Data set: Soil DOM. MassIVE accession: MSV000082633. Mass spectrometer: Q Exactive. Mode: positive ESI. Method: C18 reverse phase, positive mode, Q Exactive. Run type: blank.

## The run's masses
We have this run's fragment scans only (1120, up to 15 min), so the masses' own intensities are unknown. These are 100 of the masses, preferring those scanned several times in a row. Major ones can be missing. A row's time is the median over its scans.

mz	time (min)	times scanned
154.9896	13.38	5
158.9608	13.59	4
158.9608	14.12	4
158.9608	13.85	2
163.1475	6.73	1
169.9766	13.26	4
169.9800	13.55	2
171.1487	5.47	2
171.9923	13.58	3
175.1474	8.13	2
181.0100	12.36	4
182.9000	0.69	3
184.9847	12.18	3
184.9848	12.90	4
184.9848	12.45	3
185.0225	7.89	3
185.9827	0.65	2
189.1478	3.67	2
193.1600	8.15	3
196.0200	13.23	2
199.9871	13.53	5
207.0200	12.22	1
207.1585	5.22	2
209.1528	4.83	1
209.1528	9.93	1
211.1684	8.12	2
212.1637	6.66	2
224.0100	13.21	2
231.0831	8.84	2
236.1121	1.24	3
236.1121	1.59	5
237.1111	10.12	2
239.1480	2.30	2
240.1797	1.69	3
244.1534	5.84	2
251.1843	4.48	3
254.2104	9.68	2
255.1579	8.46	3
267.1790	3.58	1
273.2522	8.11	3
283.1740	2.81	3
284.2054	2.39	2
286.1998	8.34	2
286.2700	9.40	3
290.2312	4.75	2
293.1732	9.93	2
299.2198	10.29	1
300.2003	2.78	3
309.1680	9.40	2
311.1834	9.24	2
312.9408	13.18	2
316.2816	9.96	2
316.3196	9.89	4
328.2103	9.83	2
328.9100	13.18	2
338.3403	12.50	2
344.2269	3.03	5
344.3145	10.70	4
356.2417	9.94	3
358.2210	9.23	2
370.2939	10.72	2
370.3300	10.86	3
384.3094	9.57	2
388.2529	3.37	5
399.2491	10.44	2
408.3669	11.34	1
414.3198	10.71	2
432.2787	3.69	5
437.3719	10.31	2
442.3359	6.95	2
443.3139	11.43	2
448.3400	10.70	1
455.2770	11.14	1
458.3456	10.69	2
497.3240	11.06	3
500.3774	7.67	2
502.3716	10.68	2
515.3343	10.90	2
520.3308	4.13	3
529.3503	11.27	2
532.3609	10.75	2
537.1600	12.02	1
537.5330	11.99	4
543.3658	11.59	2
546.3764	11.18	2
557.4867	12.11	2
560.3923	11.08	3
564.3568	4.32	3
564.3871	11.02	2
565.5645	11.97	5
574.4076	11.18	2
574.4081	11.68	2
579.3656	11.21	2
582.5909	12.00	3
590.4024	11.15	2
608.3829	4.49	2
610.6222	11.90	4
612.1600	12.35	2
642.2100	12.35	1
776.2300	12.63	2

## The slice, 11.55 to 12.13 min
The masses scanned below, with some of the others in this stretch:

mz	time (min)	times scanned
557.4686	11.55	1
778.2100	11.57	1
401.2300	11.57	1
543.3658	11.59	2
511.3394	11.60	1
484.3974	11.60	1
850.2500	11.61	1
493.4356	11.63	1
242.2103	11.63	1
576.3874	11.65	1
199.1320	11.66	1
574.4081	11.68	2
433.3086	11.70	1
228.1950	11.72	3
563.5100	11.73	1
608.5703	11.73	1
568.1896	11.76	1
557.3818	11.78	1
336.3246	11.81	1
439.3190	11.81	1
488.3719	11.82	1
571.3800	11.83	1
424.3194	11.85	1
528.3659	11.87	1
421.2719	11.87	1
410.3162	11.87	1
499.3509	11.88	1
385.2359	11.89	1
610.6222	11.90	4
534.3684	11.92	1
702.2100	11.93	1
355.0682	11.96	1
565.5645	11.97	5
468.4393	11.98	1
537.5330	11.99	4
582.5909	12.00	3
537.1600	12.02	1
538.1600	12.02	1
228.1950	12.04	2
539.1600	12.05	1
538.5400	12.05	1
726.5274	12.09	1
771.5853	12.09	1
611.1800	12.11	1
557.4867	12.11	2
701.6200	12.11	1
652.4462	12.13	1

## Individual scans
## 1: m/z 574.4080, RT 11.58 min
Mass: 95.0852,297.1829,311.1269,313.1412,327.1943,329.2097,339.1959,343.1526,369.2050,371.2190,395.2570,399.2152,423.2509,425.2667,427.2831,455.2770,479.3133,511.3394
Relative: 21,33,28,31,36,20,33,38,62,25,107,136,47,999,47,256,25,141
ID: Tentative composition C34H56NO6+. Much of the strong signal is not assigned to this ion.

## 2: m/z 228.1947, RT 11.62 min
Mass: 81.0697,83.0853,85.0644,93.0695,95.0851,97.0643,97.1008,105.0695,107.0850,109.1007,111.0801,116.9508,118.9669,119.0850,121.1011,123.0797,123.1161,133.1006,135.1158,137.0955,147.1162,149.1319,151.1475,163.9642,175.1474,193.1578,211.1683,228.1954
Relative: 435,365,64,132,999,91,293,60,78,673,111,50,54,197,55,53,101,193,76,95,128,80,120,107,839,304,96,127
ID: Ion formula C13H26NO2+; adduct and structure open. Likely class: Fatty Acyls.
Fragment ions:
- 81.0697 C6H9+
- 83.0853 C6H11+
- 85.0644 C5H9O+
- 93.0695 C7H9+
- 95.0851 C7H11+
- 97.0643 C6H9O+
- 97.1008 C7H13+
- 105.0695 C8H9+
- 107.0850 C8H11+
- 109.1007 C8H13+
- 111.0801 C7H11O+
- 119.0850 C9H11+
- 121.1011 C9H13+
- 123.0797 C8H11O+
- 123.1161 C9H15+
- 133.1006 C10H13+
- 135.1158 C10H15+
- 147.1162 C11H15+
- 149.1319 C11H17+
- 151.1475 C11H19+ (C2H7NO2 lost)
- 175.1474 C13H19+ (2 H2O + NH3 lost)
- 193.1578 C13H21O+ (H2O + NH3 lost)
- 211.1683 C13H23O2+ (NH3 lost)
- 228.1954 C13H26NO2+ precursor

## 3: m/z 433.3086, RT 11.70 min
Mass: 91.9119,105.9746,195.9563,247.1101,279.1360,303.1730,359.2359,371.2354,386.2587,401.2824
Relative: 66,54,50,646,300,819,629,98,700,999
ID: The ion is best explained as C30H41O2+.
Fragment ions:
- 247.1101 C18H15O+
- 279.1360 C19H19O2+
- 303.1730 C22H23O+
- 359.2359 C26H31O+ (C4H10O lost)
- 371.2354 C27H31O+
- 386.2587 C28H34O+•
- 401.2824 C29H37O+ (CH4O lost)

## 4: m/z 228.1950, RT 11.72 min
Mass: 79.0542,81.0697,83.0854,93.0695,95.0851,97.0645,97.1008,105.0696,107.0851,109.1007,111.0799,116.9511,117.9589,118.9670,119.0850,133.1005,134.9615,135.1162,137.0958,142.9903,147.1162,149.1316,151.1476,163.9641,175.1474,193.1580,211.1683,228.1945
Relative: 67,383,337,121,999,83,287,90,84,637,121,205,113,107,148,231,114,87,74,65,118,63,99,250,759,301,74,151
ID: Ion formula C13H26NO2+; adduct and structure open. Likely class: Fatty Acyls.
Fragment ions:
- 79.0542 C6H7+
- 81.0697 C6H9+
- 83.0854 C6H11+
- 93.0695 C7H9+
- 95.0851 C7H11+
- 97.0645 C6H9O+
- 97.1008 C7H13+
- 105.0696 C8H9+
- 107.0851 C8H11+
- 109.1007 C8H13+
- 111.0799 C7H11O+
- 119.0850 C9H11+
- 133.1005 C10H13+
- 135.1162 C10H15+
- 147.1162 C11H15+
- 149.1316 C11H17+
- 151.1476 C11H19+ (C2H7NO2 lost)
- 175.1474 C13H19+ (2 H2O + NH3 lost)
- 193.1580 C13H21O+ (H2O + NH3 lost)
- 211.1683 C13H23O2+ (NH3 lost)
- 228.1945 C13H26NO2+ precursor

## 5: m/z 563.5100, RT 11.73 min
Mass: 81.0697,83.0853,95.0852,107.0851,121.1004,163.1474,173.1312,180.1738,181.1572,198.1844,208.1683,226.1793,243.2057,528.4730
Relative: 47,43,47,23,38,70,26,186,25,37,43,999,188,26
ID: Tentative composition C35H67N2O3+.
Fragment ions:
- 81.0697 C6H9+
- 83.0853 C6H11+
- 95.0852 C7H11+
- 163.1474 C12H19+
- 180.1738 C12H22N+
- 208.1683 C13H22NO+
- 226.1793 C13H24NO2+
- 243.2057 C13H27N2O2+
Ranked candidates for C35H66N2O3 [M+H]+:
- CCCCCCCCC=CCCCCCCCCCCCC(=O)NC(=O)CCCCCCCCCCCC(N)=O (in silico), p=0.18
- none of these, p=0.82

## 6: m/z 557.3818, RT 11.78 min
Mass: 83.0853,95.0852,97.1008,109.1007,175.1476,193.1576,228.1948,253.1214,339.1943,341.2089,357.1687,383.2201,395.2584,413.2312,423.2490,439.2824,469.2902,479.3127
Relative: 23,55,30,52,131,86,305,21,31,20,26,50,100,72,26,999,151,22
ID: Tentative composition C34H53O6+.
Fragment ions:
- 95.0852 C7H11+
- 109.1007 C8H13+
- 175.1476 C13H19+
- 193.1576 C13H21O+
- 383.2201 C24H31O4+
- 413.2312 C25H33O5+
- 439.2824 C28H39O4+

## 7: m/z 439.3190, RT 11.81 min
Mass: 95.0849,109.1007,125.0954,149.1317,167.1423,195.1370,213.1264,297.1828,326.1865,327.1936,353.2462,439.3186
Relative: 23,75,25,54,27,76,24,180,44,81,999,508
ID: Ion formula C29H43O3+; adduct and structure open.
Fragment ions:
- 109.1007 C8H13+
- 149.1317 C11H17+
- 195.1370 C12H19O2+
- 297.1828 C20H25O2+
- 327.1936 C21H27O3+
- 353.2462 C24H33O2+ (C5H10O lost)
- 439.3186 C29H43O3+ precursor

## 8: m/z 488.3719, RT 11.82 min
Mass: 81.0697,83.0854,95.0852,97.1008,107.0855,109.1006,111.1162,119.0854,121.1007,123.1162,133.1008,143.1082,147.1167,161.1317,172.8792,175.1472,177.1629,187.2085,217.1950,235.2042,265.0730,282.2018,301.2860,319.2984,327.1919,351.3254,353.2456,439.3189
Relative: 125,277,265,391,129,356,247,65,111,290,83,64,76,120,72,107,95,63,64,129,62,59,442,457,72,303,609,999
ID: Ion formula C30H50NO4+; adduct and structure open.
Fragment ions:
- 81.0697 C6H9+
- 83.0854 C6H11+
- 95.0852 C7H11+
- 97.1008 C7H13+
- 107.0855 C8H11+
- 109.1006 C8H13+
- 111.1162 C8H15+
- 119.0854 C9H11+
- 121.1007 C9H13+
- 123.1162 C9H15+
- 133.1008 C10H13+
- 147.1167 C11H15+
- 161.1317 C12H17+
- 175.1472 C13H19+
- 177.1629 C13H21+
- 217.1950 C16H25+
- 235.2042 C16H27O+
- 319.2984 C22H39O+
- 351.3254 C23H43O2+
- 439.3189 C29H43O3+

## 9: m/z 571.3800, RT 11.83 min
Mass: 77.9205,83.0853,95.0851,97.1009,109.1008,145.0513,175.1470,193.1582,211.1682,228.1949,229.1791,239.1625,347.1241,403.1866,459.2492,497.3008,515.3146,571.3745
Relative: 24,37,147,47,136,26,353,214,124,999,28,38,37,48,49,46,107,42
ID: Low-mass fragments fit 109.1008 C8H13+, 95.0851 C7H11+.

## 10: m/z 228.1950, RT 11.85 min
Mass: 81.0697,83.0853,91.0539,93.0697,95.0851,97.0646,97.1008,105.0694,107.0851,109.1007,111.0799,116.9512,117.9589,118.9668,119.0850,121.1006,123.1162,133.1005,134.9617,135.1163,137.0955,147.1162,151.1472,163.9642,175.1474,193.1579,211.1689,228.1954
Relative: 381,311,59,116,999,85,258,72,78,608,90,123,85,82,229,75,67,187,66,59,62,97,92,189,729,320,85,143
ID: Ion formula C13H26NO2+; adduct and structure open. Likely class: Fatty Acyls.
Fragment ions:
- 81.0697 C6H9+
- 83.0853 C6H11+
- 91.0539 C7H7+
- 93.0697 C7H9+
- 95.0851 C7H11+
- 97.0646 C6H9O+
- 97.1008 C7H13+
- 105.0694 C8H9+
- 107.0851 C8H11+
- 109.1007 C8H13+
- 111.0799 C7H11O+
- 119.0850 C9H11+
- 121.1006 C9H13+
- 123.1162 C9H15+
- 133.1005 C10H13+
- 135.1163 C10H15+
- 147.1162 C11H15+
- 151.1472 C11H19+ (C2H7NO2 lost)
- 175.1474 C13H19+ (2 H2O + NH3 lost)
- 193.1579 C13H21O+ (H2O + NH3 lost)
- 211.1689 C13H23O2+ (NH3 lost)
- 228.1954 C13H26NO2+ precursor

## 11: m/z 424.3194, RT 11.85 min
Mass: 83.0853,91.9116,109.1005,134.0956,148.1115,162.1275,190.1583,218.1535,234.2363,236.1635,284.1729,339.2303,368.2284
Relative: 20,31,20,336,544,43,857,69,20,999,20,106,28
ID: Tentative composition C28H42NO2+.
Fragment ions:
- 134.0956 C9H12N+
- 148.1115 C10H14N+
- 162.1275 C11H16N+
- 190.1583 C13H20N+
- 218.1535 C14H20NO+
- 236.1635 C14H22NO2+
- 339.2303 C23H31O2+ (C5H11N lost)

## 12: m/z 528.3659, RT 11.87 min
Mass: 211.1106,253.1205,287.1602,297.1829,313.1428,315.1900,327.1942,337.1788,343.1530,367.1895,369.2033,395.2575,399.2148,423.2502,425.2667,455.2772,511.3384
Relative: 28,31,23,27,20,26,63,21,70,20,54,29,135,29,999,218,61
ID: Tentative composition C32H50NO5+.
Fragment ions:
- 327.1942 C21H27O3+
- 343.1530 C20H23O5+
- 369.2033 C23H29O4+
- 399.2148 C24H31O5+
- 425.2667 C27H37O4+
- 455.2772 C28H39O5+ (C4H11N lost)
- 511.3384 C32H47O5+ (NH3 lost)

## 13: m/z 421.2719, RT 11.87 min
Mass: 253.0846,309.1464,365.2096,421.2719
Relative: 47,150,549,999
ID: Likely formula C28H36O3 ([M+H]+, ion C28H37O3+).
Fragment ions:
- 253.0846 C16H13O3+
- 309.1464 C20H21O3+
- 365.2096 C24H29O3+ (C4H8 lost)
- 421.2719 C28H37O3+ precursor

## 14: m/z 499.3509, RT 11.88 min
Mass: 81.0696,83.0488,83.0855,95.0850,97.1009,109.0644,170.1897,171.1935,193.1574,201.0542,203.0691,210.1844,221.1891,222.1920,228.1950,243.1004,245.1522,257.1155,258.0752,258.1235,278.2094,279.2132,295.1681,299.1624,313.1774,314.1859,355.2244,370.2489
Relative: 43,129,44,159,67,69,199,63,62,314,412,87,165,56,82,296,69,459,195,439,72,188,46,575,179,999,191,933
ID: Tentative composition C30H47N2O4+.
Fragment ions:
- 81.0696 C6H9+
- 83.0488 C5H7O+
- 83.0855 C6H11+
- 95.0850 C7H11+
- 97.1009 C7H13+
- 109.0644 C7H9O+
- 170.1897 C11H24N+
- 193.1574 C13H21O+
- 201.0542 C12H9O3+
- 203.0691 C12H11O3+
- 210.1844 C13H24NO+
- 221.1891 C15H25O+
- 228.1950 C13H26NO2+
- 243.1004 C15H15O3+
- 245.1522 C16H21O2+
- 257.1155 C16H17O3+
- 258.0752 C14H12NO4+
- 258.1235 C16H18O3+•
- 278.2094 C17H28NO2+
- 295.1681 C20H23O2+
- 299.1624 C19H23O3+
- 313.1774 C20H25O3+
- 314.1859 C20H26O3+•
- 355.2244 C23H31O3+
- 370.2489 C24H34O3+•

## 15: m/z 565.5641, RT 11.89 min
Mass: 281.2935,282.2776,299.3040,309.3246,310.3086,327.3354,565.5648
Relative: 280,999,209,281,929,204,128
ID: Ion formula C36H73N2O2+; adduct and structure open. Likely class: Fatty Acyls.
Fragment ions:
- 281.2935 C18H37N2+
- 282.2776 C18H36NO+
- 299.3040 C18H39N2O+
- 309.3246 C20H41N2+
- 310.3086 C20H40NO+
- 327.3354 C20H43N2O+
- 565.5648 C36H73N2O2+ precursor

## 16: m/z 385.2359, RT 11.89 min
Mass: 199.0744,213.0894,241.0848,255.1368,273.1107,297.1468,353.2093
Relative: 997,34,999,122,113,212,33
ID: Ion formula C24H33O4+; adduct and structure open. Likely class: Benzene and substituted derivatives.
Fragment ions:
- 199.0744 C13H11O2+
- 241.0848 C15H13O3+
- 255.1368 C17H19O2+
- 273.1107 C16H17O4+
- 297.1468 C19H21O3+ (C5H12O lost)

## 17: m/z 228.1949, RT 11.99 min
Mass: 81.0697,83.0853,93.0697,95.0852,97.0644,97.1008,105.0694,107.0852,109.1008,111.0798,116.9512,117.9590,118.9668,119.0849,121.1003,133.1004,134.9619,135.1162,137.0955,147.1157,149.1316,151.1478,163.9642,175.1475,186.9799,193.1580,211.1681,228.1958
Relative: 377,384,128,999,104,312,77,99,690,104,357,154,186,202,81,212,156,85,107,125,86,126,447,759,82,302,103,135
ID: Ion formula C13H26NO2+; adduct and structure open.
Fragment ions:
- 81.0697 C6H9+
- 83.0853 C6H11+
- 93.0697 C7H9+
- 95.0852 C7H11+
- 97.0644 C6H9O+
- 97.1008 C7H13+
- 105.0694 C8H9+
- 107.0852 C8H11+
- 109.1008 C8H13+
- 111.0798 C7H11O+
- 119.0849 C9H11+
- 121.1003 C9H13+
- 133.1004 C10H13+
- 135.1162 C10H15+
- 147.1157 C11H15+
- 149.1316 C11H17+
- 151.1478 C11H19+ (C2H7NO2 lost)
- 175.1475 C13H19+ (2 H2O + NH3 lost)
- 193.1580 C13H21O+ (H2O + NH3 lost)
- 211.1681 C13H23O2+ (NH3 lost)
- 228.1958 C13H26NO2+ precursor

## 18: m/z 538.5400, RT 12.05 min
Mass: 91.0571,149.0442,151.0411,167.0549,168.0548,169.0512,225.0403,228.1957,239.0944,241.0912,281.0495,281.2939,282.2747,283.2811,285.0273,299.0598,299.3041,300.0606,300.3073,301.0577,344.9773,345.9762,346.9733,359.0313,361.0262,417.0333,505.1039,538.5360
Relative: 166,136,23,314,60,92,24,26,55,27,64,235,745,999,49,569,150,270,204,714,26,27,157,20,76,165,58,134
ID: Low-mass fragments fit 168.0548 C10H6N3+, 149.0442 C5H9O5+.

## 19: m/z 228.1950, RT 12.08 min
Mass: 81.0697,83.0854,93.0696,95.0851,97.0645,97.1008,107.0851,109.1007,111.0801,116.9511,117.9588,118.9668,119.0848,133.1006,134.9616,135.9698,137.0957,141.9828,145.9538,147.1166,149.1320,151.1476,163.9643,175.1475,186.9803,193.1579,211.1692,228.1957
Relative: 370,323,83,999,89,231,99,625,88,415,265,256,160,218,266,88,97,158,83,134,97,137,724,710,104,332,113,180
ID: Ion formula C13H26NO2+; adduct and structure open.
Fragment ions:
- 81.0697 C6H9+
- 83.0854 C6H11+
- 93.0696 C7H9+
- 95.0851 C7H11+
- 97.0645 C6H9O+
- 97.1008 C7H13+
- 107.0851 C8H11+
- 109.1007 C8H13+
- 111.0801 C7H11O+
- 119.0848 C9H11+
- 133.1006 C10H13+
- 147.1166 C11H15+
- 149.1320 C11H17+
- 151.1476 C11H19+ (C2H7NO2 lost)
- 175.1475 C13H19+ (2 H2O + NH3 lost)
- 193.1579 C13H21O+ (H2O + NH3 lost)
- 211.1692 C13H23O2+ (NH3 lost)
- 228.1957 C13H26NO2+ precursor

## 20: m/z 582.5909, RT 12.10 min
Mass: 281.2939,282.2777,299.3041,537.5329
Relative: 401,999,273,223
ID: Tentatively N-[2-(hexadecanoylamino)ethyl]octadecanamide, CCCCCCCCCCCCCCCCCC(=O)NCCNC(=O)CCCCCCCCCCCCCCC or a related isomer (C36H72N2O2, [M+NH4]+).
Fragment ions:
- 281.2939 C18H37N2+
- 282.2777 C18H36NO+
- 299.3041 C18H39N2O+
- 537.5329 C34H69N2O2+ (C2H7N lost)

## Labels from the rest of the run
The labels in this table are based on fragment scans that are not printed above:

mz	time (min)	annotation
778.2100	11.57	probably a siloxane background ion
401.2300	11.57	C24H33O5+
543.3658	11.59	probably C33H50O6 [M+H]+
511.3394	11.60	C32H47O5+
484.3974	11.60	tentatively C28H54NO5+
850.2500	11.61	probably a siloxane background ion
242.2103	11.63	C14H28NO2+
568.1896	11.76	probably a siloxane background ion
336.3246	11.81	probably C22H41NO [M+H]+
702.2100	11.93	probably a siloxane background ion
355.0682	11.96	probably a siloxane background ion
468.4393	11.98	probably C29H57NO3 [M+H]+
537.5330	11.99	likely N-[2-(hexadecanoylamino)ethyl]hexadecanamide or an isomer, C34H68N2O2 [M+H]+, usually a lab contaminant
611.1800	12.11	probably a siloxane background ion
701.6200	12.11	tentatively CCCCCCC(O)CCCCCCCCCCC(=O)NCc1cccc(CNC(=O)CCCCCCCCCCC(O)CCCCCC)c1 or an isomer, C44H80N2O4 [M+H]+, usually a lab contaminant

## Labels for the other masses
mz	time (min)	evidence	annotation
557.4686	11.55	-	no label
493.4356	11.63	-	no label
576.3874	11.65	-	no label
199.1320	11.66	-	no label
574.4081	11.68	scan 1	tentatively C34H56NO6+ (the spectrum may be mixed)
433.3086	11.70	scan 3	C30H41O2+
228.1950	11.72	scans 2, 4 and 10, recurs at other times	C13H26NO2+ (perhaps background, or a peak's tail)
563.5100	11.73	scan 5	tentatively C35H67N2O3+
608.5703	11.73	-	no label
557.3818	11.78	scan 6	tentatively C34H53O6+
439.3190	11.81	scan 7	C29H43O3+
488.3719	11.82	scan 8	C30H50NO4+
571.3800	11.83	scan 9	no label
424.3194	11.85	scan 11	tentatively C28H42NO2+
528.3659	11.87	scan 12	tentatively C32H50NO5+
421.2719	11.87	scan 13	probably C28H36O3 [M+H]+
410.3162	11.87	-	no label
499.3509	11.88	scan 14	tentatively C30H47N2O4+
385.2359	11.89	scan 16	C24H33O4+
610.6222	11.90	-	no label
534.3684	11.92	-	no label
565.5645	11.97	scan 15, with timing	probably [M+H]+ of the molecule that gives 582.5909 (tentatively N-[2-(hexadecanoylamino)ethyl]octadecanamide or an isomer), usually a lab contaminant
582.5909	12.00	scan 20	tentatively N-[2-(hexadecanoylamino)ethyl]octadecanamide or an isomer, C36H72N2O2 [M+NH4]+, usually a lab contaminant
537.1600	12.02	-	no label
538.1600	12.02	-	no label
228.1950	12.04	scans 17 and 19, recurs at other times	C13H26NO2+ (perhaps background, or a peak's tail)
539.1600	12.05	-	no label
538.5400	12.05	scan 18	no label
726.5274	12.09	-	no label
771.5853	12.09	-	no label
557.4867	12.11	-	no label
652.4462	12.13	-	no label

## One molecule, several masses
- At 12.00 min, 2 masses probably come from one molecule, tentatively N-[2-(hexadecanoylamino)ethyl]octadecanamide or an isomer (C36H72N2O2), usually a lab contaminant: 582.5909 [M+NH4]+ and 565.5645 [M+H]+.